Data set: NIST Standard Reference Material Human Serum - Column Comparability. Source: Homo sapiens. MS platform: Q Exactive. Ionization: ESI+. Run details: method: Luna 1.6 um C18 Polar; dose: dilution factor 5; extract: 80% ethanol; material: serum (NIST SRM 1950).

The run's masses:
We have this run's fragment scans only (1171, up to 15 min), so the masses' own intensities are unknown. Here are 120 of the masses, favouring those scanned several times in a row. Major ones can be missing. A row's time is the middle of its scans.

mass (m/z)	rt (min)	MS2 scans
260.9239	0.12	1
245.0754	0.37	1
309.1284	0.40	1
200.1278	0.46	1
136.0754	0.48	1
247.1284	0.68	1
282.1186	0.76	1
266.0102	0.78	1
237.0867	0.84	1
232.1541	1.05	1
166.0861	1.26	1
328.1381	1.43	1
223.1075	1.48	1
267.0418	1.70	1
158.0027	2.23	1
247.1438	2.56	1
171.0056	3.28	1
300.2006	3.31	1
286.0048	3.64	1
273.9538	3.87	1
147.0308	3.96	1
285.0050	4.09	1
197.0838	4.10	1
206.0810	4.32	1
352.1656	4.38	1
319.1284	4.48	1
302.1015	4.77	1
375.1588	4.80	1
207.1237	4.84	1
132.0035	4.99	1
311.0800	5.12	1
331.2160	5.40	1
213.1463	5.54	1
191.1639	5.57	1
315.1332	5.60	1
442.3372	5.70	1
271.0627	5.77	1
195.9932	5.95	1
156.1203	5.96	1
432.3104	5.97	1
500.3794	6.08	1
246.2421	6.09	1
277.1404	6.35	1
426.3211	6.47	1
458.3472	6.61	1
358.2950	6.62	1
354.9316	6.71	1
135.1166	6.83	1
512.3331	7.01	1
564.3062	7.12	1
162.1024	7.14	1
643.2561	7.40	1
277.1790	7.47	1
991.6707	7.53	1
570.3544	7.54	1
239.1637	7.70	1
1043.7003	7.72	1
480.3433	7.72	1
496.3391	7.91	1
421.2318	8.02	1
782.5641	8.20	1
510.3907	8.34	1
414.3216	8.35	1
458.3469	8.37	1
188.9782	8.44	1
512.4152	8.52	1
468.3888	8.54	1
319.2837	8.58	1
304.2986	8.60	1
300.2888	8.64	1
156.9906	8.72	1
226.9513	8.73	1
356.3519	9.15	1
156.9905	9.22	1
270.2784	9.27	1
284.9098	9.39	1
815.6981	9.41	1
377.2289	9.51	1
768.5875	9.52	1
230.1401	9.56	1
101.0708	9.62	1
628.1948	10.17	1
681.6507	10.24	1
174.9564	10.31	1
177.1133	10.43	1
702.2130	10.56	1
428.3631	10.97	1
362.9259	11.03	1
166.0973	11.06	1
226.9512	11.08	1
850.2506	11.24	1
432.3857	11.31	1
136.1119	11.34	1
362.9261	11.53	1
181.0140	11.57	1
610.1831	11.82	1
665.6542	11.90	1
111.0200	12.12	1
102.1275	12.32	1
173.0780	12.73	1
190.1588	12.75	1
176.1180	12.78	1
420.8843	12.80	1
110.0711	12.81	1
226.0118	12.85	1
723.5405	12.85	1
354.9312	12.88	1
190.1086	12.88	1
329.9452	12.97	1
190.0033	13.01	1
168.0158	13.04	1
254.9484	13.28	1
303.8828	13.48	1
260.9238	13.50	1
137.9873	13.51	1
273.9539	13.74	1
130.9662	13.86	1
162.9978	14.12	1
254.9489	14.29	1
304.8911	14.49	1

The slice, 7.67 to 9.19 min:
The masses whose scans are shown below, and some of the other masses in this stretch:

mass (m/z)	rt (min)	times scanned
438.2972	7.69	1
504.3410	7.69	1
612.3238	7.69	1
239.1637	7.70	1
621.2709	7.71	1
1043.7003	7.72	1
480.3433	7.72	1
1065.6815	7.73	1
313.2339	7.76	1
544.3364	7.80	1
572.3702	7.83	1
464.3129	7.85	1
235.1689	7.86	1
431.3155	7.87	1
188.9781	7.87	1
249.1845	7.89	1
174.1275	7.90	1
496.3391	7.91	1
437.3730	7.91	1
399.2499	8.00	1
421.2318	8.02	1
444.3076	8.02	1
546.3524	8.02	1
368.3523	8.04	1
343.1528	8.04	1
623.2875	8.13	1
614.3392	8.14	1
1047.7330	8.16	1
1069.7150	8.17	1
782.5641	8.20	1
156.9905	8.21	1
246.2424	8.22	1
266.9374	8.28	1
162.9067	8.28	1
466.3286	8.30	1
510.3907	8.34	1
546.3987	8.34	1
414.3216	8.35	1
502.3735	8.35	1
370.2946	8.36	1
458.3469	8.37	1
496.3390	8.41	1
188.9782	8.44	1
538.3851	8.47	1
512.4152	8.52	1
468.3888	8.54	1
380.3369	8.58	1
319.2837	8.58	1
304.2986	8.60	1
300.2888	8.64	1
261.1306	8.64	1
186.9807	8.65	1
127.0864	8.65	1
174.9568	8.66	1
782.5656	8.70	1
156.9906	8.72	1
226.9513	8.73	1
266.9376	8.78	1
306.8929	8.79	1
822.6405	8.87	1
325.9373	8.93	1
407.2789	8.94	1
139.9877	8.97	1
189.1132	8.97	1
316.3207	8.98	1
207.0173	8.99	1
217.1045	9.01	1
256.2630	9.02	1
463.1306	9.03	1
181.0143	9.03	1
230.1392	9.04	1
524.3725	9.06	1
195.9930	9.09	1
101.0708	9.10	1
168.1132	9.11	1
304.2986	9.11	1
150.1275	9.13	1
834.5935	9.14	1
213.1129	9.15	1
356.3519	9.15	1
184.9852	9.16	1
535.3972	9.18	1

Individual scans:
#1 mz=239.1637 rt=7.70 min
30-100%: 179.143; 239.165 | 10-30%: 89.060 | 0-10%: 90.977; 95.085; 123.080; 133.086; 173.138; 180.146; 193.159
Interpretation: Composition C14H23O3+; not identified further. Confidence 1.00.
Assigned peaks: 123.080 C8H11O+; 179.143 C12H19O+ loss of C2H4O2; 193.159 C13H21O+ loss of CH2O2; 239.165 C14H23O3+ precursor

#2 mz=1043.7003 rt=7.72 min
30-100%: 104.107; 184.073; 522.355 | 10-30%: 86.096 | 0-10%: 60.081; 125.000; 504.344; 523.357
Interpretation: Composition C52H105N2O14P2+; not identified further. Confidence 0.99. Likely class: Glycerophospholipids.
Assigned peaks: 86.096 C5H12N+; 104.107 C5H14NO+; 125.000 C2H6O4P+; 184.073 C5H15NO4P+; 504.344 C26H51NO6P+

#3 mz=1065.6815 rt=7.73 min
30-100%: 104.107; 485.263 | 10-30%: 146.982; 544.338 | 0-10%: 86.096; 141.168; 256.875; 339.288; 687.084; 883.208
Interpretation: Composition C52H104N2NaO14P2+; not identified further. Confidence 0.99. Likely class: Glycerophospholipids.
Assigned peaks: 86.096 C5H12N+; 104.107 C5H14NO+; 146.982 C2H5NaO4P+; 339.288 C21H39O3+

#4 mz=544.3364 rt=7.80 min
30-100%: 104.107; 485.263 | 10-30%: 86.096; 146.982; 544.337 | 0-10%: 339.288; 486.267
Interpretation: C26H52NO7P, seen as [M+Na]+: LPC 18:1. Belongs to lysophosphatidylcholine.
Assigned peaks: 86.096 C5H12N+; 104.107 C5H14NO+; 146.982 C2H5NaO4P+; 339.288 C21H39O3+; 485.263 C23H43NaO7P+ loss of C3H9N; 544.337 C26H52NNaO7P+ precursor

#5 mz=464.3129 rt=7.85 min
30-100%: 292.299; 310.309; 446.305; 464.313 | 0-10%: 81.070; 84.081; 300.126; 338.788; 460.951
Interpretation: [M+H]+ of LPE O-18:2, C23H46NO6P. Confidence 0.93.
Assigned peaks: 81.070 C6H9+; 84.081 C5H10N+; 292.299 C20H38N+; 310.309 C20H40NO+; 446.305 C23H45NO5P+ loss of H2O; 464.313 C23H47NO6P+ precursor

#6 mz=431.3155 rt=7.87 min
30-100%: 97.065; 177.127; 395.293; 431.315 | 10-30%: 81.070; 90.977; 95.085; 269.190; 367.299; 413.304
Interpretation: Composition C27H43O4+; not identified further. Confidence 1.00. Likely class: Steroids and steroid derivatives.
Assigned peaks: 81.070 C6H9+; 95.085 C7H11+; 97.065 C6H9O+; 177.127 C12H17O+; 269.190 C19H25O+; 367.299 C26H39O+ loss of CH2O2 + H2O; 395.293 C27H39O2+ loss of 2 H2O; 413.304 C27H41O3+ loss of H2O; 431.315 C27H43O4+ precursor

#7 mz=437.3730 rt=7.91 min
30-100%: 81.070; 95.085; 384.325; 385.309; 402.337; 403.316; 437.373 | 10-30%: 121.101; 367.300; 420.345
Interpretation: Neutral losses: H2O + NH3 to 402.337. Formula candidates: C26H49N2O3+ 0.92. Top candidate: [M+H]+ of C26H48N2O3. Under C26H49N2O3+: assigned product ions: 402.337 C26H44NO2+, 384.325 C26H42NO+, 121.101 C9H13+, 95.085 C7H11+, 81.070 C6H9+.

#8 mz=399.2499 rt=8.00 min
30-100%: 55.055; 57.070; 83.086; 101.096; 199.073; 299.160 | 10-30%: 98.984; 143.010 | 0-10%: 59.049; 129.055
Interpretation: Composition C18H40O7P+; not identified further. Confidence 1.00. Likely class: Organic phosphoric acids and derivatives.
Assigned peaks: 55.055 C4H7+; 57.070 C4H9+; 59.049 C3H7O+; 83.086 C6H11+; 98.984 H4O4P+; 101.096 C6H13O+; 129.055 C6H9O3+; 143.010 C2H8O5P+; 199.073 C6H16O5P+

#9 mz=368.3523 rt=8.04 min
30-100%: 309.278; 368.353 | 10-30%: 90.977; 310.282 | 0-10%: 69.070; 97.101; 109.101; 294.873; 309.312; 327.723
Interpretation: C23H46NO2+; most likely C23H46NO2 as [M]+. No structure assigned. Confidence 0.94. Likely class: Organonitrogen compounds.
Assigned peaks: 309.278 C20H37O2+ loss of C3H9N; 368.353 C23H46NO2+ precursor

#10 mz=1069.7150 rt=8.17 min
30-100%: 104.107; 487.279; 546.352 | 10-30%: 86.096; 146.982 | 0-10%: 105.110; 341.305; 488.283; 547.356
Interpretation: Composition C52H108N2NaO14P2+; not identified further. Confidence 0.99. Likely class: Glycerophospholipids.
Assigned peaks: 86.096 C5H12N+; 104.107 C5H14NO+; 146.982 C2H5NaO4P+

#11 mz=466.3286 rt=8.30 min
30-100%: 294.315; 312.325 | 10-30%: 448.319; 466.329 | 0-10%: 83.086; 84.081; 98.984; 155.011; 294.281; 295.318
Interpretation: C23H49NO6P+; most likely C23H48NO6P as [M+H]+. No structure assigned. Confidence 0.95. Likely class: Glycerophospholipids.
Assigned peaks: 84.081 C5H10N+; 155.011 C3H8O5P+; 294.315 C20H40N+; 312.325 C20H42NO+; 448.319 C23H47NO5P+ loss of H2O; 466.329 C23H49NO6P+ precursor

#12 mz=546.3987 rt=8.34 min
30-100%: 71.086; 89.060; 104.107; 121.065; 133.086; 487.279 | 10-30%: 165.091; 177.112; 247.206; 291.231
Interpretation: Composition C29H56NO8+; not identified further. Confidence 1.00. Likely class: Phenol ethers.
Assigned peaks: 71.086 C5H11+; 121.065 C8H9O+; 165.091 C10H13O2+; 247.206 C17H27O+; 291.231 C19H31O2+

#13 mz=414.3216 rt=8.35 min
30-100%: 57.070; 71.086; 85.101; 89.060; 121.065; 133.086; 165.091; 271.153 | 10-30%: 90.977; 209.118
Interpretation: Composition C23H44NO5+; not identified further. Confidence 1.00.
Assigned peaks: 57.070 C4H9+; 71.086 C5H11+; 85.101 C6H13+; 121.065 C8H9O+; 165.091 C10H13O2+; 209.118 C12H17O3+; 271.153 C14H23O5+

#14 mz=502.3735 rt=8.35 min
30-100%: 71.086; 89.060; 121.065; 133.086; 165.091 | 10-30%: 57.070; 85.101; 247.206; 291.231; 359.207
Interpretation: C27H52NO7+; most likely C27H48O7 as [M+NH4]+. No structure assigned. Confidence 0.96. Likely class: Benzene and substituted derivatives.
Assigned peaks: 57.070 C4H9+; 71.086 C5H11+; 85.101 C6H13+; 121.065 C8H9O+; 165.091 C10H13O2+; 247.206 C17H27O+; 359.207 C18H31O7+
Candidates for C27H48O7 [M+NH4]+, with the chance of each: CCCCCCC(C)(C)c1ccc(OCCOCCOCCOCCOCCOCCO)cc1, p=21%; CCCCCCCCCc1ccc(OCCOCCOCCOCCOCCOCCO)cc1, p=14%; not listed, p=65%

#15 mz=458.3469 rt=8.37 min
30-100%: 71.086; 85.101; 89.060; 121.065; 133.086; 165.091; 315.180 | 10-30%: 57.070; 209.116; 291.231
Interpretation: Composition C25H48NO6+; not identified further. Confidence 1.00. Likely class: Benzene and substituted derivatives.
Assigned peaks: 57.070 C4H9+; 71.086 C5H11+; 85.101 C6H13+; 121.065 C8H9O+; 165.091 C10H13O2+; 209.116 C12H17O3+; 315.180 C16H27O6+

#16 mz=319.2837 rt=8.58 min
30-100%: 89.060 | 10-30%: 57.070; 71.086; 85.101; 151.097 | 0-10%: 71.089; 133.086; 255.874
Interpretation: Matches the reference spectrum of Triethylene Glycol Monododecyl Ether. Formula C18H38O4, ion [M+H]+, structure CCCCCCCCCCCCOCCOCCOCCO. The spectrum does not place double bonds or branches.
Assigned peaks: 57.070 C4H9+; 71.086 C5H11+; 85.101 C6H13+; 151.097 C6H15O4+

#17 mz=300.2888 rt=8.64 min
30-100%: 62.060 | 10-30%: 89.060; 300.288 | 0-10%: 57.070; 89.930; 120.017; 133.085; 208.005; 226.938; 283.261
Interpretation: N-acylethanolamine; NAE 16:0; C18H37NO2; [M+H]+.
Assigned peaks: 57.070 C4H9+; 62.060 C2H8NO+; 300.288 C18H38NO2+ precursor

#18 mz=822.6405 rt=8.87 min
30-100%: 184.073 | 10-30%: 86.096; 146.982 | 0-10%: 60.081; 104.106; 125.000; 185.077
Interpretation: C48H89NO7P+; most likely C48H88NO7P as [M+H]+. No structure assigned. Confidence 0.98. Likely class: Glycerophospholipids.
Assigned peaks: 86.096 C5H12N+; 125.000 C2H6O4P+; 184.073 C5H15NO4P+

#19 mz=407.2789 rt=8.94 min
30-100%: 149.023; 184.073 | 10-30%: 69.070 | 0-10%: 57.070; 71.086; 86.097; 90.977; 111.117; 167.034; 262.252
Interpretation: Not annotated.

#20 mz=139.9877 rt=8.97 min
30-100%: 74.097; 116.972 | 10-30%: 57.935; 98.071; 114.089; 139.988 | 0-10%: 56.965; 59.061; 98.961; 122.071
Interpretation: Likely inorganic or metal-containing ion. A better scan would help confirm this. Confidence 0.78.

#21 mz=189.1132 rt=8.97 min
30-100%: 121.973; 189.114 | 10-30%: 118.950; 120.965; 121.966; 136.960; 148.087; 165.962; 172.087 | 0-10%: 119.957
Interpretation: Likely inorganic or metal-containing ion. Confidence 0.80.

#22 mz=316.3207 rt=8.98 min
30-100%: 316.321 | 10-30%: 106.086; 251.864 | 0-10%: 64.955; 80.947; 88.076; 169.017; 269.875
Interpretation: Ion formula probably C19H42NO2+.

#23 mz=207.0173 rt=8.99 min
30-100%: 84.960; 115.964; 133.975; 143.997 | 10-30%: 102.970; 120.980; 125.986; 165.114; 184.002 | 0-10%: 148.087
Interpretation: Likely inorganic or metal-containing ion. Confidence 0.80.

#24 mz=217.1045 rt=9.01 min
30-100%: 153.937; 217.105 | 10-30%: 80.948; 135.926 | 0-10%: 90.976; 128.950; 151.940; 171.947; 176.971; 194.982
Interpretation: Likely inorganic or metal-containing ion. Confidence 0.80.

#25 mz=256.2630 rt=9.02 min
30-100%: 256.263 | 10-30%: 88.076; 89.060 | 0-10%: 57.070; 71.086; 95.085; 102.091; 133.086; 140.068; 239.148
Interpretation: [M+H]+ of C16H33NO; probably Palmitamide, CCCCCCCCCCCCCCCC(N)=O or a near isomer.

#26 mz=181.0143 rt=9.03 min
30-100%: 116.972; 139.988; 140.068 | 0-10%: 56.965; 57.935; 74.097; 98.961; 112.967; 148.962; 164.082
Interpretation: Likely inorganic or metal-containing ion. Confidence 0.80.

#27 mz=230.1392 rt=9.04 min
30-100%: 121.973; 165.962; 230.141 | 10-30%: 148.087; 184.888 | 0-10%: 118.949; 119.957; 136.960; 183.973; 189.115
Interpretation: Ion formula probably C12H16N5+. A better scan would help confirm this.

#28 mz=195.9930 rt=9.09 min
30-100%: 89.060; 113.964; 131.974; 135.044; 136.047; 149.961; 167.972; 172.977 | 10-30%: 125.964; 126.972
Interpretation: Likely inorganic or metal-containing ion. Confidence 0.80.

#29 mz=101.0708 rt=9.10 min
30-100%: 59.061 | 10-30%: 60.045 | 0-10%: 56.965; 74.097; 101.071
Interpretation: C4H9N2O+; most likely C4H8N2O as [M+H]+. No structure assigned. Confidence 0.82. Likely class: Carboxylic acids and derivatives.
Assigned peaks: 59.061 C2H7N2+ loss of C2H2O; 60.045 C2H6NO+ loss of C2H3N; 101.071 C4H9N2O+ precursor
Candidates for C4H8N2O [M+H]+, with the chance of each: N-(1-aminoethylidene)acetamide, CC(=O)N=C(C)N, p=17%; N-(methyliminomethyl)acetamide, CN=CNC(C)=O, p=5%; not listed, p=78%

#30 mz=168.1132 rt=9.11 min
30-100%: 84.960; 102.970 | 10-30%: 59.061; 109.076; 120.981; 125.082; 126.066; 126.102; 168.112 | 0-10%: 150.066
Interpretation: Composition C8H14N3O+; not identified further. Another ion of the same compound would help confirm this. Some main peaks are unassigned, so the spectrum may be mixed.

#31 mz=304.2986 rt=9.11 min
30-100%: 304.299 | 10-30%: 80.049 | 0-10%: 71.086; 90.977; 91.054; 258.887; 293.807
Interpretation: [M]+ of C21H38N; probably Cetylpyridinium, CCCCCCCCCCCCCCCC[n+]1ccccc1 or a near isomer. Confidence 0.78. Likely class: Pyridines and derivatives.
Assigned peaks: 71.086 C5H11+; 80.049 C5H6N+; 91.054 C7H7+; 304.299 C21H38N+ precursor

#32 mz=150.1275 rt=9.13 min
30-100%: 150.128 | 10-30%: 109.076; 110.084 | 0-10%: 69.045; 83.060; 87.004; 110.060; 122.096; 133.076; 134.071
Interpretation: Composition C10H16N+; not identified further. A better scan would help confirm this.

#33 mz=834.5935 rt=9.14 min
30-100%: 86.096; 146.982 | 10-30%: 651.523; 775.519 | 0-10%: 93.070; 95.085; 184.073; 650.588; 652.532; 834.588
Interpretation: C46H86NNaO8P+; most likely C46H86NO8P as [M+Na]+. No structure assigned. Confidence 0.83. Likely class: Glycerophospholipids.
Assigned peaks: 86.096 C5H12N+; 93.070 C7H9+; 95.085 C7H11+; 146.982 C2H5NaO4P+; 650.588 C44H76NO2+; 834.588 C46H86NNaO8P+ precursor

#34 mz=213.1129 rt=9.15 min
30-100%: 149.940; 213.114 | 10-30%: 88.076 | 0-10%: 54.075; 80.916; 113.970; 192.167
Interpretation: Likely inorganic or metal-containing ion. A better scan would help confirm this. Confidence 0.78.

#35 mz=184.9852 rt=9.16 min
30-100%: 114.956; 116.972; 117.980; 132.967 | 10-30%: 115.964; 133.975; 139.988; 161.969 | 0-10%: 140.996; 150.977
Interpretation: Likely inorganic or metal-containing ion. Confidence 0.80.

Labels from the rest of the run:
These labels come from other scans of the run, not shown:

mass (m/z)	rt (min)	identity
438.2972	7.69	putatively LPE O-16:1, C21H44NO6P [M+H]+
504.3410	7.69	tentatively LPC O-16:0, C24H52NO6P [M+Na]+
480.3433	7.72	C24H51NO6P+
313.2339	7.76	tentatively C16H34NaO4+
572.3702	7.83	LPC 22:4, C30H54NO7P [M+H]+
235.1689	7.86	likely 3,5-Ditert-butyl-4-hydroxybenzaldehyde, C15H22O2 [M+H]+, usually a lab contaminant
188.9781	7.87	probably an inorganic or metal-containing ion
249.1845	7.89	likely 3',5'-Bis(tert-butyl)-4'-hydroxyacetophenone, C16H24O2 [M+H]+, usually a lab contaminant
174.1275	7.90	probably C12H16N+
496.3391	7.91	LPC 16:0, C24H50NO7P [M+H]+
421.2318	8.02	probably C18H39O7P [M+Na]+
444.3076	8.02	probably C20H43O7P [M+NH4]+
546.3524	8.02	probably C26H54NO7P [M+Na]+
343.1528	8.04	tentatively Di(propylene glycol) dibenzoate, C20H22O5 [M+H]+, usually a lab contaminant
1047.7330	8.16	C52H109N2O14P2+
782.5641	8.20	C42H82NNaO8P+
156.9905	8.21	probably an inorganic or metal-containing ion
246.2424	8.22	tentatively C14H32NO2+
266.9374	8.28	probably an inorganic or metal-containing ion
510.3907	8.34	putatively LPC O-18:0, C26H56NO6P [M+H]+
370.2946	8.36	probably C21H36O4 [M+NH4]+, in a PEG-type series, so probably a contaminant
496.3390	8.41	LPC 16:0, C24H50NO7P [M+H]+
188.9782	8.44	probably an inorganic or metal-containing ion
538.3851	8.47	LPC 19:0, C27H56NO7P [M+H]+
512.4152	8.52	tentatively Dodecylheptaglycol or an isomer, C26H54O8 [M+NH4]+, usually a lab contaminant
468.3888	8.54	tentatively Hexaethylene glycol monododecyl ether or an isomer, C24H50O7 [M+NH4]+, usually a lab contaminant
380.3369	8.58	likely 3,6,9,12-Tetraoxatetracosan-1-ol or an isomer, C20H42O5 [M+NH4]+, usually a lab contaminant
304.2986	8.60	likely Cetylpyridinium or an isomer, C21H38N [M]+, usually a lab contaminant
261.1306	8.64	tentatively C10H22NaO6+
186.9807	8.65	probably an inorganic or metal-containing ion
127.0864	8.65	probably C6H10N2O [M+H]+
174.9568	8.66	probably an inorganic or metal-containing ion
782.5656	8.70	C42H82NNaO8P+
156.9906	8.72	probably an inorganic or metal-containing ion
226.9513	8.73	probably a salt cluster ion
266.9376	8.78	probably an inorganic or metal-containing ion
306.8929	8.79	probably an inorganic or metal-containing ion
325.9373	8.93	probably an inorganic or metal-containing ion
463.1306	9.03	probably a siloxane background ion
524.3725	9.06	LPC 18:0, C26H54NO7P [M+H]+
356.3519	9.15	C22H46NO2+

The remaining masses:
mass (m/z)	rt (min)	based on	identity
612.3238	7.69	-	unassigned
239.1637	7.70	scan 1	C14H23O3+
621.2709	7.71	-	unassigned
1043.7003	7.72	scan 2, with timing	probably [2M+H]+ of the molecule that gives 544.3364 (putatively LPC 18:1)
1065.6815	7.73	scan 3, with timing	probably [2M+Na]+ of the molecule that gives 544.3364 (putatively LPC 18:1)
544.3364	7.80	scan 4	putatively LPC 18:1, C26H52NO7P [M+Na]+
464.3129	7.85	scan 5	LPE O-18:2, C23H46NO6P [M+H]+
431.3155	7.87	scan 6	C27H43O4+
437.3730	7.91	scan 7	unassigned
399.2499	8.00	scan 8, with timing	probably [M+H]+ of the molecule that gives 421.2318 (C18H39O7P)
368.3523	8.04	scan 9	probably C23H46NO2 [M]+
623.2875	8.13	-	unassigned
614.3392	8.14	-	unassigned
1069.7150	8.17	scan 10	C52H108N2NaO14P2+
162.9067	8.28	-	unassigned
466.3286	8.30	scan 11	probably C23H48NO6P [M+H]+
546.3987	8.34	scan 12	C29H56NO8+, in a PEG-type series, so probably a contaminant
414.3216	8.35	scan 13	C23H44NO5+, in a PEG-type series, so probably a contaminant
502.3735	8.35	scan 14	probably C27H48O7 [M+NH4]+, in a PEG-type series, so probably a contaminant
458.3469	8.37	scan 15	C25H48NO6+, in a PEG-type series, so probably a contaminant
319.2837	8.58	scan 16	putatively Triethylene Glycol Monododecyl Ether or an isomer, C18H38O4 [M+H]+, usually a lab contaminant
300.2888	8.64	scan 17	NAE 16:0, C18H37NO2 [M+H]+
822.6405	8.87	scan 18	probably C48H88NO7P [M+H]+
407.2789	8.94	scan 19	unassigned
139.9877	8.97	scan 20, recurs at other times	probably an inorganic or metal-containing ion (perhaps background, or a peak's tail)
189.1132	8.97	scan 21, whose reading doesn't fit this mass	unassigned
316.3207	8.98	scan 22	tentatively C19H42NO2+
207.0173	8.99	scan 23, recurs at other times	probably an inorganic or metal-containing ion (perhaps background, or a peak's tail)
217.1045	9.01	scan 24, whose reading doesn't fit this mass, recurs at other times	unassigned (perhaps background, or a peak's tail)
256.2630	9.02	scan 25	likely Palmitamide or an isomer, C16H33NO [M+H]+, usually a lab contaminant
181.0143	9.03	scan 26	probably an inorganic or metal-containing ion
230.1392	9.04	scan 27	tentatively C12H16N5+
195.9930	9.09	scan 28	probably an inorganic or metal-containing ion
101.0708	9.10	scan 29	probably C4H8N2O [M+H]+
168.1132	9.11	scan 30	probably C8H14N3O+ (the spectrum may be mixed)
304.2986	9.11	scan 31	likely Cetylpyridinium or an isomer, C21H38N [M]+, usually a lab contaminant
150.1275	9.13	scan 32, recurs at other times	probably C10H16N+ (perhaps background, or a peak's tail)
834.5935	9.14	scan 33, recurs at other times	probably C46H86NO8P [M+Na]+ (perhaps background, or a peak's tail)
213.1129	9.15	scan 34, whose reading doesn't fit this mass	unassigned
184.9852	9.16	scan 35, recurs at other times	probably an inorganic or metal-containing ion (perhaps background, or a peak's tail)
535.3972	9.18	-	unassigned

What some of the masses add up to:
- At 7.80 min, 3 masses probably come from one molecule, putatively LPC 18:1 (C26H52NO7P): 544.3364 [M+Na]+, 1043.7003 [2M+H]+ and 1065.6815 [2M+Na]+.
- At 8.02 min, 2 masses probably come from one molecule, C18H39O7P: 421.2318 [M+Na]+ and 399.2499 [M+H]+.